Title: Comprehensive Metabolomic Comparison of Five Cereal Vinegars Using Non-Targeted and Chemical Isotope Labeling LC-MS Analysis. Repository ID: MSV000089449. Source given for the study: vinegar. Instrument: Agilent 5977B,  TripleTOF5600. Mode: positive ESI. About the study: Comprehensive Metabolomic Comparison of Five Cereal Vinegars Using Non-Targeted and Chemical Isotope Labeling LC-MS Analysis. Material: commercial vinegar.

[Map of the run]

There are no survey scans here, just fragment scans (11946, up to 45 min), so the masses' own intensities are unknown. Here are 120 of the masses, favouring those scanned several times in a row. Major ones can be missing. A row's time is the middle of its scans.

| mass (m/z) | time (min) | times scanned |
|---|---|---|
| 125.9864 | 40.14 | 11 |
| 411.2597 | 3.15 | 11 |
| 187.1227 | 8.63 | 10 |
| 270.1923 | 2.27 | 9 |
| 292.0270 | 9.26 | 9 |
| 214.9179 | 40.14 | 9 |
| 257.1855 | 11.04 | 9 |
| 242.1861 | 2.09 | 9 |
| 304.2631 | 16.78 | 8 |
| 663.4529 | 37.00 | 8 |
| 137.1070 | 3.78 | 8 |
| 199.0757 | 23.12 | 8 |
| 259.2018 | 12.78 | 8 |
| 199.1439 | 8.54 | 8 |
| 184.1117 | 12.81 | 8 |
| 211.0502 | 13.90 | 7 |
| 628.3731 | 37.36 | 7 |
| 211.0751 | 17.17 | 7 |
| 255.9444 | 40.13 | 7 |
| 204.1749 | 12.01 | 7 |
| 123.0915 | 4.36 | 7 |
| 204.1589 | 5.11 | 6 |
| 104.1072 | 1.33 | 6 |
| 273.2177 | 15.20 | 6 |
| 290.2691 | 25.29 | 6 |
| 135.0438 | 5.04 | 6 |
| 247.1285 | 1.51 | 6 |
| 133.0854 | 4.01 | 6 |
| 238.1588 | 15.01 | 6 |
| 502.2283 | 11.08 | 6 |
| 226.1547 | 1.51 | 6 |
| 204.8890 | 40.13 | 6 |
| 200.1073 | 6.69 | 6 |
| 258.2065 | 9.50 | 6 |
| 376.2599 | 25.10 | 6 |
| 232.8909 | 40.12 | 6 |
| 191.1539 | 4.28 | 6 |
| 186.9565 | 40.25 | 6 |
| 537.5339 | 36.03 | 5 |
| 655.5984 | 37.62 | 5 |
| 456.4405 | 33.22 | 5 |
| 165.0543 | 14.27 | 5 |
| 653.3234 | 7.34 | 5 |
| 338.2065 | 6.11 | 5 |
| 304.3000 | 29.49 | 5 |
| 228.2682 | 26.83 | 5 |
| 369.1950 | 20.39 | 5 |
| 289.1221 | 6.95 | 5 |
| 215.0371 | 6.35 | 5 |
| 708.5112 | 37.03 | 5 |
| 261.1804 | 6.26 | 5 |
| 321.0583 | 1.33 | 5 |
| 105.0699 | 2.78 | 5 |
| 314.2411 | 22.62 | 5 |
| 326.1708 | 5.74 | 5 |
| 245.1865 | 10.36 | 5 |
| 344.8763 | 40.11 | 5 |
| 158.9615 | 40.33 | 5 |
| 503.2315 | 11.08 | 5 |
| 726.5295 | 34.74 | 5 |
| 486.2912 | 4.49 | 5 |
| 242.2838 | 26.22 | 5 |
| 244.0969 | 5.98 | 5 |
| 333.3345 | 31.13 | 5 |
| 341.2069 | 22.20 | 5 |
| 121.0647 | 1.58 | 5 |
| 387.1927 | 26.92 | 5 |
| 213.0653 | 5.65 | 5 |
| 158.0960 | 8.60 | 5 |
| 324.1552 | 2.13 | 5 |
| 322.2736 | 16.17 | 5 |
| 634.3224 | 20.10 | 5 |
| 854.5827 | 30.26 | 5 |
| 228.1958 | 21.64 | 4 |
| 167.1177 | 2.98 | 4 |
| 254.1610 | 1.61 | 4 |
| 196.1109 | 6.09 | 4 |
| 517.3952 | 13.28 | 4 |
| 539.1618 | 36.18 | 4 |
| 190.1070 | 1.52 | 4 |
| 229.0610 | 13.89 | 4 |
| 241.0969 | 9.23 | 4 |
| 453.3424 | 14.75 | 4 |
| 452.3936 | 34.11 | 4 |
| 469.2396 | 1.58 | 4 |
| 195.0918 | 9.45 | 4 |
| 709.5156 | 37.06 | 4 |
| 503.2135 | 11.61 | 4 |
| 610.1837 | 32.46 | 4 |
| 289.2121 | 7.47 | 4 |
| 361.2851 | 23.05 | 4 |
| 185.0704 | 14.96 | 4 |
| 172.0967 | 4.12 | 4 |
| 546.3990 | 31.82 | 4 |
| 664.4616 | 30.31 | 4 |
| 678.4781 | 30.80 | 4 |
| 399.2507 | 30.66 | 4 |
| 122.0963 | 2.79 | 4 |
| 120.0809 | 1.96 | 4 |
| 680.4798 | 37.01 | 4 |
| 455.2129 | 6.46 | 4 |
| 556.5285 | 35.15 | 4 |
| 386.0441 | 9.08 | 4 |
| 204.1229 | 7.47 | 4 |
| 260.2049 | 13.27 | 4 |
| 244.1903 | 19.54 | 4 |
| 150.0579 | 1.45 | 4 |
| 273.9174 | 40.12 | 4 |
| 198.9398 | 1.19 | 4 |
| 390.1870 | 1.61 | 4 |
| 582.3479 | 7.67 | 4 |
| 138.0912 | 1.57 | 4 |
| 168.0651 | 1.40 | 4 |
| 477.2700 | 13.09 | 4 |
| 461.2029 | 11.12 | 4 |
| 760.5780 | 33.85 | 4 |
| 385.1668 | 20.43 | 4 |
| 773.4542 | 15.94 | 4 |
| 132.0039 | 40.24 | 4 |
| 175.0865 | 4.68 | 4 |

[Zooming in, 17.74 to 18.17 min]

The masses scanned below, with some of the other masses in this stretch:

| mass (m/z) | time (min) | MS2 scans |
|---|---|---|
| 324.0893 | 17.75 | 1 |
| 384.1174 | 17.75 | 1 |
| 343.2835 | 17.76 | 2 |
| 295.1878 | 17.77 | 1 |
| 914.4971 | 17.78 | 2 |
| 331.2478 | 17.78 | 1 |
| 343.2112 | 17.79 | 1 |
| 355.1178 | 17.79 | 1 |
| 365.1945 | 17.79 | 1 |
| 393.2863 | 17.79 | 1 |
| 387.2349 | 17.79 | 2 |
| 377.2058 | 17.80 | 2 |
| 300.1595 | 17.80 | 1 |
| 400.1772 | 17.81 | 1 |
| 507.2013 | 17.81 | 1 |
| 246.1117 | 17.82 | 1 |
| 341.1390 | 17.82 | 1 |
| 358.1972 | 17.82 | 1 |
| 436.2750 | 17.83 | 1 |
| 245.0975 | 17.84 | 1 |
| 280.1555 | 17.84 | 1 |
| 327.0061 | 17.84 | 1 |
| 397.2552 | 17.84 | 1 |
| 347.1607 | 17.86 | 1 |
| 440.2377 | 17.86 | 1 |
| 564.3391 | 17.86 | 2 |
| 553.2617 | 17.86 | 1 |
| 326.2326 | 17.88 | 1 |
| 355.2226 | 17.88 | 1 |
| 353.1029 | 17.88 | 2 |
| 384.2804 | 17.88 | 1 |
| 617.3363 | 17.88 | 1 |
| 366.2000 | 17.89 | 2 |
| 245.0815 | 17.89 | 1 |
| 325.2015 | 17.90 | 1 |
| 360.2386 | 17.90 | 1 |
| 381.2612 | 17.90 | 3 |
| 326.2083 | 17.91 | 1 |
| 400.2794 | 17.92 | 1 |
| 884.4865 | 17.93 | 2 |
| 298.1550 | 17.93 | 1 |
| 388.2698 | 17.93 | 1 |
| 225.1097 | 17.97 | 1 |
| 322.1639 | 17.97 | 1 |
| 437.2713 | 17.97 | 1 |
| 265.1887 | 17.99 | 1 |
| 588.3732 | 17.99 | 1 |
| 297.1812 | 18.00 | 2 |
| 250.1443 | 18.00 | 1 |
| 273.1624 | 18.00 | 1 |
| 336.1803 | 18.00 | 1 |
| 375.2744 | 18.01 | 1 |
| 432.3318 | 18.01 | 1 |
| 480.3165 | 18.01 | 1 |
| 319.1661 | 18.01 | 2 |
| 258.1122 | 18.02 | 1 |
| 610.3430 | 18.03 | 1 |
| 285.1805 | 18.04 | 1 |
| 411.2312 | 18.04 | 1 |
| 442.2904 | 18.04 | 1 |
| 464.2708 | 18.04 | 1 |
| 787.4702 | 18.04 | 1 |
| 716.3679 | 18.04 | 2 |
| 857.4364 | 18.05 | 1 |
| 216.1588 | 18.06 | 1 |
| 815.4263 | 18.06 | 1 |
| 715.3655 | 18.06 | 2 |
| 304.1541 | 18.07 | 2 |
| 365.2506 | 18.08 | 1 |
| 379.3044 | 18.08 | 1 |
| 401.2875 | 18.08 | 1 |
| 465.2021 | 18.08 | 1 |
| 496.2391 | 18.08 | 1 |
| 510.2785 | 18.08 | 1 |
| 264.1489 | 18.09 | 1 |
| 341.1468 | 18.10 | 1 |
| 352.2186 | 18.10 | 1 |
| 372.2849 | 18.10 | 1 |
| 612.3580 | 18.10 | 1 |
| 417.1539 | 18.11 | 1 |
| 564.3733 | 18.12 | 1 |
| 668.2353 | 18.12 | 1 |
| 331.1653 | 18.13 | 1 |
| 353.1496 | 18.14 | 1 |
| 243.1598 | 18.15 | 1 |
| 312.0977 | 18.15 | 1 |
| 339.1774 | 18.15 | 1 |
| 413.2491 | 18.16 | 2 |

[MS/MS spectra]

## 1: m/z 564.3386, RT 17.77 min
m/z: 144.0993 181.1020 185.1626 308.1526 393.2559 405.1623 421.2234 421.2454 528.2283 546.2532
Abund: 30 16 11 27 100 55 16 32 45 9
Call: Likely formula C28H45N5O7 ([M+H]+, ion C28H46N5O7+). A better scan would help confirm this.
Annotated peaks: 421.2454 C21H33N4O5+ (C7H13NO2 lost); 421.2234 C23H33O7+ (C5H13N5 lost); 393.2559 C25H33N2O2+; 308.1526 C17H18N5O+; 181.1020 C14H13+

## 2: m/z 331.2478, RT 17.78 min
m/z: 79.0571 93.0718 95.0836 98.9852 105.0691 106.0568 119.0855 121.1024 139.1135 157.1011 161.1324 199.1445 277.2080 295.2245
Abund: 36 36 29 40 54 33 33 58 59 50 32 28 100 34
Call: Ion formula probably C18H35O5+. This ion alone may not settle the call. Some main peaks are unassigned, so the spectrum may be mixed.

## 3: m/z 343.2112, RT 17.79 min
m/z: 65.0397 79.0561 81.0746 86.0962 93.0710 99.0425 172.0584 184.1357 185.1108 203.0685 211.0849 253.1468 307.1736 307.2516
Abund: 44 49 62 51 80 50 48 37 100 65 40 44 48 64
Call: Low-mass fragments fit 93.0710 C7H9+, 86.0962 C5H12N+, 65.0397 C5H5+.

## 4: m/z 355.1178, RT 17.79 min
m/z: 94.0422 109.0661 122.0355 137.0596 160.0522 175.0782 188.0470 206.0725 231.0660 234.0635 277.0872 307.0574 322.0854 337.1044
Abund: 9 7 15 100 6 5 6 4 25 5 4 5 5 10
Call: Likely formula C20H18O6 ([M+H]+, ion C20H19O6+).
Annotated peaks: 277.0872 C18H13O3+ (C2H6O3 lost); 231.0660 C13H11O4+ (C7H8O2 lost); 137.0596 C8H9O2+; 122.0355 C7H6O2+•; 109.0661 C7H9O+
Structure candidates for C20H18O6 [M+H]+, most likely first: 0.08 COc1cc(C2Oc3c(OC)cc(C=CC=O)cc3C2C=O)ccc1O; 0.08 COc1cc(C=C(C=O)c2c(C=CC=O)ccc(OC)c2O)ccc1O; 0.07 COc1cc(C=C(C=O)C(C=O)=Cc2ccc(O)c(OC)c2)ccc1O; 0.04 COc1cc(C=C(C=O)c2cc(C=CC=O)cc(OC)c2O)ccc1O; 0.73 other

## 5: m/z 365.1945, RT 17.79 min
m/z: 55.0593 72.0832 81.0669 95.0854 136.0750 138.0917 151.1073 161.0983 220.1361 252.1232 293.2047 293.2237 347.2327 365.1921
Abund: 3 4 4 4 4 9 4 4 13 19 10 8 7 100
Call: Low-mass fragments fit 151.1073 C5H15N2O3+, 95.0854 C7H11+.

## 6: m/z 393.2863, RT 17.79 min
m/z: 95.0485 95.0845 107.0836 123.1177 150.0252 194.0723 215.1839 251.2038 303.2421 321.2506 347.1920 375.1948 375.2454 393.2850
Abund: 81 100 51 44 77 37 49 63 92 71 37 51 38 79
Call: Low-mass fragments fit 123.1177 C9H15+.

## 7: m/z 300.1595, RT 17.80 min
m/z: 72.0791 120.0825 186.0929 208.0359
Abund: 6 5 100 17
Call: Formula candidates: C18H22NO3+ 0.83. If right, neutral C18H21NO3, [M+H]+.

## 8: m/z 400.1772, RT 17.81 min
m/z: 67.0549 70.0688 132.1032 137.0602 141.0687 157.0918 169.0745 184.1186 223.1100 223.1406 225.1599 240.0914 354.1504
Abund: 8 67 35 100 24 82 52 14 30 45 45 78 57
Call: Low-mass fragments fit 132.1032 C6H14NO2+, 67.0549 C5H7+.

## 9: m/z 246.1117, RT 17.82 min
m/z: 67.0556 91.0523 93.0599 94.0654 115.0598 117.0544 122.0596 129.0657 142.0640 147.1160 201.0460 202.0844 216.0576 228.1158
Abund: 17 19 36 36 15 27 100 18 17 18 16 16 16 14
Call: Ion formula probably C14H16NO3+.

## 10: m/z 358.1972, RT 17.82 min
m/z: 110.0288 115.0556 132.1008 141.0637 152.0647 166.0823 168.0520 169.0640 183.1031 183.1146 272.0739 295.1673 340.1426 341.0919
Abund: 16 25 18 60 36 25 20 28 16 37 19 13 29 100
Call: Ion formula probably C16H28N3O6+. The call may need more than this one scan.

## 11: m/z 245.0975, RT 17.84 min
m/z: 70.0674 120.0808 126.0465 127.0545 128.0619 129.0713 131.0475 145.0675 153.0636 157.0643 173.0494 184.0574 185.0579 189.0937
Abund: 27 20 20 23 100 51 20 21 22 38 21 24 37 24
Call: Low-mass fragments fit 127.0545 C10H7+.

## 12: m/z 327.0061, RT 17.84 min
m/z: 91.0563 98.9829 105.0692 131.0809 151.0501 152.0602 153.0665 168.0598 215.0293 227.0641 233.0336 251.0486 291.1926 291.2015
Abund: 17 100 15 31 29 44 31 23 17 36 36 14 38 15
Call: No annotation.

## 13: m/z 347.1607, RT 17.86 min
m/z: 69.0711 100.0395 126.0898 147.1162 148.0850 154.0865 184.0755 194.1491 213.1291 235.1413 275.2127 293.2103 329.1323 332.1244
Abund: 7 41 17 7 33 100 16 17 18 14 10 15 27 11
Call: Ion formula probably C18H28KO4+. This ion alone may not settle the call. Some main peaks are unassigned, so the spectrum may be mixed.

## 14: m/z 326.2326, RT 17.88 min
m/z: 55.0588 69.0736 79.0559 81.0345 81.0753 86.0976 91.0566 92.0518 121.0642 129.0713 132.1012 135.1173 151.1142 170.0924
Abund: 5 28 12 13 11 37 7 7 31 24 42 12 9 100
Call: Ion formula probably C18H32NO4+.
Annotated peaks: 135.1173 C10H15+ (C8H17NO4 lost); 132.1012 C6H14NO2+ (C12H18O2 lost); 129.0713 C10H9+; 121.0642 C8H9O+; 86.0976 C5H12N+; 81.0345 C5H5O+

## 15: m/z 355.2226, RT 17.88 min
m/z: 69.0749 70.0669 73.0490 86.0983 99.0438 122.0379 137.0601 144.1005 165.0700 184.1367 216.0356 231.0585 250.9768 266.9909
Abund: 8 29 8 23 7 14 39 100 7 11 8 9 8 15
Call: Ion formula probably C18H31N2O5+. A better scan would help confirm this.

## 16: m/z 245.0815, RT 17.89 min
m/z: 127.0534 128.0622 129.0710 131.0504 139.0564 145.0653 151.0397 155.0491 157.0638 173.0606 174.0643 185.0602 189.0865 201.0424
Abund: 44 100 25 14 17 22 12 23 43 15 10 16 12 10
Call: Likely formula C14H12O4 ([M+H]+, ion C14H13O4+).
Annotated peaks: 185.0602 C12H9O2+ (C2H4O2 lost); 173.0606 C11H9O2+ (C3H4O2 lost); 155.0491 C11H7O+ (C3H6O3 lost); 151.0397 C8H7O3+ (C6H6O lost); 145.0653 C10H9O+ (C4H4O3 lost); 131.0504 C9H7O+ (C5H6O3 lost); 129.0710 C10H9+ (C4H4O4 lost); 128.0622 C10H8+•; 127.0534 C10H7+ (C4H6O4 lost)

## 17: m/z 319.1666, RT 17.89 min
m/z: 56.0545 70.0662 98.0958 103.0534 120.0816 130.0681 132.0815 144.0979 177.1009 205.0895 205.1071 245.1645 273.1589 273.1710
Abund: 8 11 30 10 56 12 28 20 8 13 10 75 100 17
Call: Likely formula C17H22N2O4 ([M+H]+, ion C17H23N2O4+). Class: Carboxylic acids and derivatives.
Annotated peaks: 273.1589 C16H21N2O2+ (CH2O2 lost); 245.1645 C15H21N2O+ (C2H2O3 lost); 205.0895 C15H11N+•; 132.0815 C9H10N+ (C8H13NO4 lost); 120.0816 C8H10N+ (C9H13NO4 lost); 103.0534 C8H7+; 98.0958 C6H12N+; 70.0662 C4H8N+

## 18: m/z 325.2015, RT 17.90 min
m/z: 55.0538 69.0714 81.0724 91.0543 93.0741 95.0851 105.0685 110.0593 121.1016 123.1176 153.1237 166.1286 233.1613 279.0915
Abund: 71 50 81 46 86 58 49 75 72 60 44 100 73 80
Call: Ion formula probably C18H29O5+. The call may need more than this one scan. Some main peaks are unassigned, so the spectrum may be mixed.

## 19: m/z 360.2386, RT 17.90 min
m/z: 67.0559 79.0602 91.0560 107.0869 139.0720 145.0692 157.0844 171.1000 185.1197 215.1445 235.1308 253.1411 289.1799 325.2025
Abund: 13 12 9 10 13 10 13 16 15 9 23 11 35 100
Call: Neutral losses: H2O + NH3 to 325.2025. Low-mass fragments fit 107.0869 C8H11+.

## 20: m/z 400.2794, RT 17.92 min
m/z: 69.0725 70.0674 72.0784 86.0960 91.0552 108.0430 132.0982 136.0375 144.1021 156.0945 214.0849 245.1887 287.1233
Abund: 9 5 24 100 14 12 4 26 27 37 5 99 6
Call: Ion formula probably C20H38N3O5+.
Annotated peaks: 156.0945 C12H12+•; 144.1021 C7H14NO2+; 91.0552 C7H7+; 86.0960 C5H12N+
Structure candidates for C20H37N3O5 [M+H]+, most likely first: 0.38 CCCCC(NC(=O)C(CC(C)C)NC(=O)C(CC(C)C)NC(C)=O)C(=O)O; 0.62 other

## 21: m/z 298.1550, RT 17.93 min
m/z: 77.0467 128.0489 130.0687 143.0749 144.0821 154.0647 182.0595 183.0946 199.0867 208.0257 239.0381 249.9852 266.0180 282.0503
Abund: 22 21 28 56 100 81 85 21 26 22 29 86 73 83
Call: Ion formula probably C17H20N3O2+. Some main peaks are unassigned, so the spectrum may be mixed.

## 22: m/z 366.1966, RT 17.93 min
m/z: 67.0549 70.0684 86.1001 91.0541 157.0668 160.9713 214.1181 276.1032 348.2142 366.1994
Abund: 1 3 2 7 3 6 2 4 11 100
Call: Low-mass fragments fit 91.0541 C7H7+, 67.0549 C5H7+.

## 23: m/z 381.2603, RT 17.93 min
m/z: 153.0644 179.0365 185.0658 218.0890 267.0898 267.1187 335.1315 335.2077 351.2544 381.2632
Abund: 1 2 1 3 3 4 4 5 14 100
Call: Ion formula probably C20H38NaO5+. This ion alone may not settle the call.

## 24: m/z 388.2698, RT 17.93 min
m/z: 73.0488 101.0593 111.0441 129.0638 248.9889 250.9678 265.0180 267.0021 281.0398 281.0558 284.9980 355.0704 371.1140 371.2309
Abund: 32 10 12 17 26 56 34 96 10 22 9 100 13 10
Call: Likely siloxane background ion.

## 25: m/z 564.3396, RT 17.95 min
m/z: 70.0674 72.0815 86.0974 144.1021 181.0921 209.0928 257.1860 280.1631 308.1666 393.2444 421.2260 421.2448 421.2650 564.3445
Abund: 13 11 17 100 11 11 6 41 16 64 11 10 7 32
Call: Likely formula C28H45N5O7 ([M+H]+, ion C28H46N5O7+). Class: Polypeptides.
Annotated peaks: 564.3445 C28H46N5O7+ (precursor); 421.2650 C18H37N4O7+ (C10H9N lost); 421.2448 C21H33N4O5+ (C7H13NO2 lost); 308.1666 C20H22NO2+; 280.1631 C9H22N5O5+; 257.1860 C13H25N2O3+; 209.0928 C10H13N2O3+; 144.1021 C7H14NO2+; 86.0974 C5H12N+; 72.0815 C4H10N+

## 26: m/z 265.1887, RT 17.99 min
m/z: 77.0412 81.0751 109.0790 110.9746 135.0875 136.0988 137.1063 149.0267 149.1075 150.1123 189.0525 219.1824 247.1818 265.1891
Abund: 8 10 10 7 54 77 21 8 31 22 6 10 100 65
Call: Low-mass fragments fit 150.1123 C6H16NO3+.

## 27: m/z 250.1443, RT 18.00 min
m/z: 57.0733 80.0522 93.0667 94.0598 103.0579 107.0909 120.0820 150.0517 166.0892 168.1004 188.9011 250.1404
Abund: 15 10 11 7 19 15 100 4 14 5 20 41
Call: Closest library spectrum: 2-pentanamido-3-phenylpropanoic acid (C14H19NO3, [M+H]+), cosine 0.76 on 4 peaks; too weak to name it. Formula candidates: C14H20NO3+ 0.09. Low-mass fragments fit 120.0820 C8H10N+.

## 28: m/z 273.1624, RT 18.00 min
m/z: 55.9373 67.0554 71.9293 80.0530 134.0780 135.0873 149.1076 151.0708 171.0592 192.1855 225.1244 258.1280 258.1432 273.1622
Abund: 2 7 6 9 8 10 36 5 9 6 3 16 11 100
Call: Low-mass fragments fit 67.0554 C5H7+.

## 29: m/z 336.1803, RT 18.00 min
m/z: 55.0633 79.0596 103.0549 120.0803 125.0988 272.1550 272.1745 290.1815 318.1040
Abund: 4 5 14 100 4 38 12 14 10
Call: Likely formula C18H25NO5 ([M+H]+, ion C18H26NO5+). A better scan would help confirm this.
Annotated peaks: 120.0803 C8H10N+; 103.0549 C8H7+
Structure candidates for C18H25NO5 [M+H]+, most likely first: 0.19 9-[[(1S)-1-carboxy-2-phenylethyl]amino]-9-oxononanoic acid, O=C(O)CCCCCCCC(=O)NC(Cc1ccccc1)C(=O)O (in silico); 0.81 other

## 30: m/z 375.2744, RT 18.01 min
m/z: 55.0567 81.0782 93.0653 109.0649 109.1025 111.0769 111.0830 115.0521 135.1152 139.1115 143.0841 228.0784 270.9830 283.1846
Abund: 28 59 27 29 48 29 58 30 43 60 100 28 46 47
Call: Low-mass fragments fit 109.1025 C8H13+.

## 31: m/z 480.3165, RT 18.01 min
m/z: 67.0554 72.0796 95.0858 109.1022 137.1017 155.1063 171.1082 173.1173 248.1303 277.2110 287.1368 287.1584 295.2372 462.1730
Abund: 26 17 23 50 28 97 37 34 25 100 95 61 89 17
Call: The ion is C23H46NO9+. A better scan would help confirm this.

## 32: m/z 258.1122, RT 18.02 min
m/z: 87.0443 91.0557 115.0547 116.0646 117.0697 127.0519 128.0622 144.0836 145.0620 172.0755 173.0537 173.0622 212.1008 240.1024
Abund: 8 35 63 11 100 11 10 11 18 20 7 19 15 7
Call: The ion is C15H16NO3+.
Annotated peaks: 240.1024 C15H14NO2+ (H2O lost); 172.0755 C11H10NO+ (C4H6O2 lost); 128.0622 C10H8+•; 117.0697 C9H9+ (C6H7NO3 lost); 115.0547 C9H7+ (C6H9NO3 lost); 87.0443 C4H7O2+ (C11H9NO lost)

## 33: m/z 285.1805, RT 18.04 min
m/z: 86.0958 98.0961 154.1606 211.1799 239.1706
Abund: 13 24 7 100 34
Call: Likely formula C14H24N2O4 ([M+H]+, ion C14H25N2O4+). Class: Carboxylic acids and derivatives.
Annotated peaks: 211.1799 C12H23N2O+ (C2H2O3 lost); 98.0961 C6H12N+ (C8H13NO4 lost); 86.0958 C5H12N+ (C9H13NO4 lost)

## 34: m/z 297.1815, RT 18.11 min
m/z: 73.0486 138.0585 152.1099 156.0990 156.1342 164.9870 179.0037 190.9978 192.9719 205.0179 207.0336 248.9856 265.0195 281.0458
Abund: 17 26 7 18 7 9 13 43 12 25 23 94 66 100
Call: Likely siloxane background ion.

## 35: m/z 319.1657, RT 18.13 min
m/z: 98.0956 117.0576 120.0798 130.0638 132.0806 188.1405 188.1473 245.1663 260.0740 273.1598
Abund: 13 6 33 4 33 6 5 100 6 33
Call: Likely formula C17H22N2O4 ([M+H]+, ion C17H23N2O4+).
Annotated peaks: 273.1598 C16H21N2O2+ (CH2O2 lost); 245.1663 C15H21N2O+ (C2H2O3 lost); 132.0806 C9H10N+ (C8H13NO4 lost); 98.0956 C6H12N+

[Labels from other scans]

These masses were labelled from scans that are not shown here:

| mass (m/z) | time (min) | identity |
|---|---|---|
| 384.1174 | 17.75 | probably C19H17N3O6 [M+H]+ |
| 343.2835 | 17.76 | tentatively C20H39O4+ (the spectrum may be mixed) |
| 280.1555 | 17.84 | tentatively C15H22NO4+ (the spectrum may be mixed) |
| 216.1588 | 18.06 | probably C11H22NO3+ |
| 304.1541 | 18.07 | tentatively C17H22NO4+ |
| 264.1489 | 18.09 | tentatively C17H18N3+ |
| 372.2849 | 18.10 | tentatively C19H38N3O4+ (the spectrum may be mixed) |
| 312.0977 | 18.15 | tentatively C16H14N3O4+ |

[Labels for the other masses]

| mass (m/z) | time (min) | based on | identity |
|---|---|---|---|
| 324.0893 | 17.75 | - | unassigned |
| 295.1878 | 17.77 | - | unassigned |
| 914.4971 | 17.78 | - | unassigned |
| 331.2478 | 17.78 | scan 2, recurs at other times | tentatively C18H35O5+ (the spectrum may be mixed) (perhaps background, or a peak's tail) |
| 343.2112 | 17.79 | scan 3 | unassigned |
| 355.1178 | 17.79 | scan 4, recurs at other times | probably C20H18O6 [M+H]+ (perhaps background, or a peak's tail) |
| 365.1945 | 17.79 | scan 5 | unassigned |
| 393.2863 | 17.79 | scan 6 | unassigned |
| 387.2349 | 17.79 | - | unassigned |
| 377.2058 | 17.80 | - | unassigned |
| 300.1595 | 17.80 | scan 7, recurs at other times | unassigned (perhaps background, or a peak's tail) |
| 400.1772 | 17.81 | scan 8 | unassigned |
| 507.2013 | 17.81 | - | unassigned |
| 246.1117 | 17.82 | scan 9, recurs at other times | tentatively C14H16NO3+ (perhaps background, or a peak's tail) |
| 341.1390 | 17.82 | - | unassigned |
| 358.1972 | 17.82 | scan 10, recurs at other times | tentatively C16H28N3O6+ (perhaps background, or a peak's tail) |
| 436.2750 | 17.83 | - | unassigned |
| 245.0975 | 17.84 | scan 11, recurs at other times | unassigned (perhaps background, or a peak's tail) |
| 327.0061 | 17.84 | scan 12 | unassigned |
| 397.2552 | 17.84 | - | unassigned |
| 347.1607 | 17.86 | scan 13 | tentatively C18H28KO4+ (the spectrum may be mixed) |
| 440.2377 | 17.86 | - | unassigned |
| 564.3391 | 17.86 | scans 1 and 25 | probably C28H45N5O7 [M+H]+ |
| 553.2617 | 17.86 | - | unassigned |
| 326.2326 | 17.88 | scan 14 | tentatively C18H32NO4+ |
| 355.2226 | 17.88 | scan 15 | tentatively C18H31N2O5+ |
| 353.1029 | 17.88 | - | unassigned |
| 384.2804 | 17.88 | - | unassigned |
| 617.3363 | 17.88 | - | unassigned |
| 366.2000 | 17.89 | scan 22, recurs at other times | unassigned (perhaps background, or a peak's tail) |
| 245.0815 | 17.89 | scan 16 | probably C14H12O4 [M+H]+ |
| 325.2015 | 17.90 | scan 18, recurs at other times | tentatively C18H29O5+ (the spectrum may be mixed) (perhaps background, or a peak's tail) |
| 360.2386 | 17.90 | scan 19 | unassigned |
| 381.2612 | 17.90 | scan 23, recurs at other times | tentatively C20H38NaO5+ (perhaps background, or a peak's tail) |
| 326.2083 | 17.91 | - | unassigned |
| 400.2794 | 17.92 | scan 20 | tentatively C20H38N3O5+ |
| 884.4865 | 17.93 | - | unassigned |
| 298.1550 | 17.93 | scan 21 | tentatively C17H20N3O2+ (the spectrum may be mixed) |
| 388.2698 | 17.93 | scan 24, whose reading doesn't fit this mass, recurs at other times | unassigned (perhaps background, or a peak's tail) |
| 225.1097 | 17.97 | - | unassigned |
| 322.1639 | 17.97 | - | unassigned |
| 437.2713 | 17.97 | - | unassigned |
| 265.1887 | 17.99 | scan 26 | unassigned |
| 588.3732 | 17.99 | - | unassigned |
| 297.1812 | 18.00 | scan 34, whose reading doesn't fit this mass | unassigned |
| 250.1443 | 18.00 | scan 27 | unassigned |
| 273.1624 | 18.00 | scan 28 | unassigned |
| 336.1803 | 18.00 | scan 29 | probably C18H25NO5 [M+H]+ |
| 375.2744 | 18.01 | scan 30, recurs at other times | unassigned (perhaps background, or a peak's tail) |
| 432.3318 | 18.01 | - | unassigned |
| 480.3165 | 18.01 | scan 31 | probably C23H46NO9+ |
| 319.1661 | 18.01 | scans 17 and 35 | probably C17H22N2O4 [M+H]+ |
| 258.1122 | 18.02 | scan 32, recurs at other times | C15H16NO3+ (perhaps background, or a peak's tail) |
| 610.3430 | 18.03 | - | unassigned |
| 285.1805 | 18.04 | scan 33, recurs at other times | probably C14H24N2O4 [M+H]+ (perhaps background, or a peak's tail) |
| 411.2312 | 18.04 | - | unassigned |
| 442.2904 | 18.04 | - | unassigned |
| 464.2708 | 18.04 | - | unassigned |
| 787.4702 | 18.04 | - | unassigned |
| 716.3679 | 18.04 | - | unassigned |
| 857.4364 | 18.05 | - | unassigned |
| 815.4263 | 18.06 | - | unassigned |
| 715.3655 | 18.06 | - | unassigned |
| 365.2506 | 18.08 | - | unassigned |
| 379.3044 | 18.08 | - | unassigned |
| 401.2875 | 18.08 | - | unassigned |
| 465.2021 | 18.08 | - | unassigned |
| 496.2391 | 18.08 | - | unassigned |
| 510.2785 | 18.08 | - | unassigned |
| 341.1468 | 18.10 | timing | probably [M+Na]+ of the molecule that gives 319.1661 (C17H22N2O4) |
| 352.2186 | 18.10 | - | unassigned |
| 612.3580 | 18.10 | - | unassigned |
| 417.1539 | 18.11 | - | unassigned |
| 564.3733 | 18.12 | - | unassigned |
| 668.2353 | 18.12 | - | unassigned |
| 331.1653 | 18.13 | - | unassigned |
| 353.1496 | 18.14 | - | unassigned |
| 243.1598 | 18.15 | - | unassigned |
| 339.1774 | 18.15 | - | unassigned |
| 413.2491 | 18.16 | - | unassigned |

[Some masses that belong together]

- At 18.01 min, 2 masses probably come from one molecule, C17H22N2O4: 319.1661 [M+H]+ and 341.1468 [M+Na]+.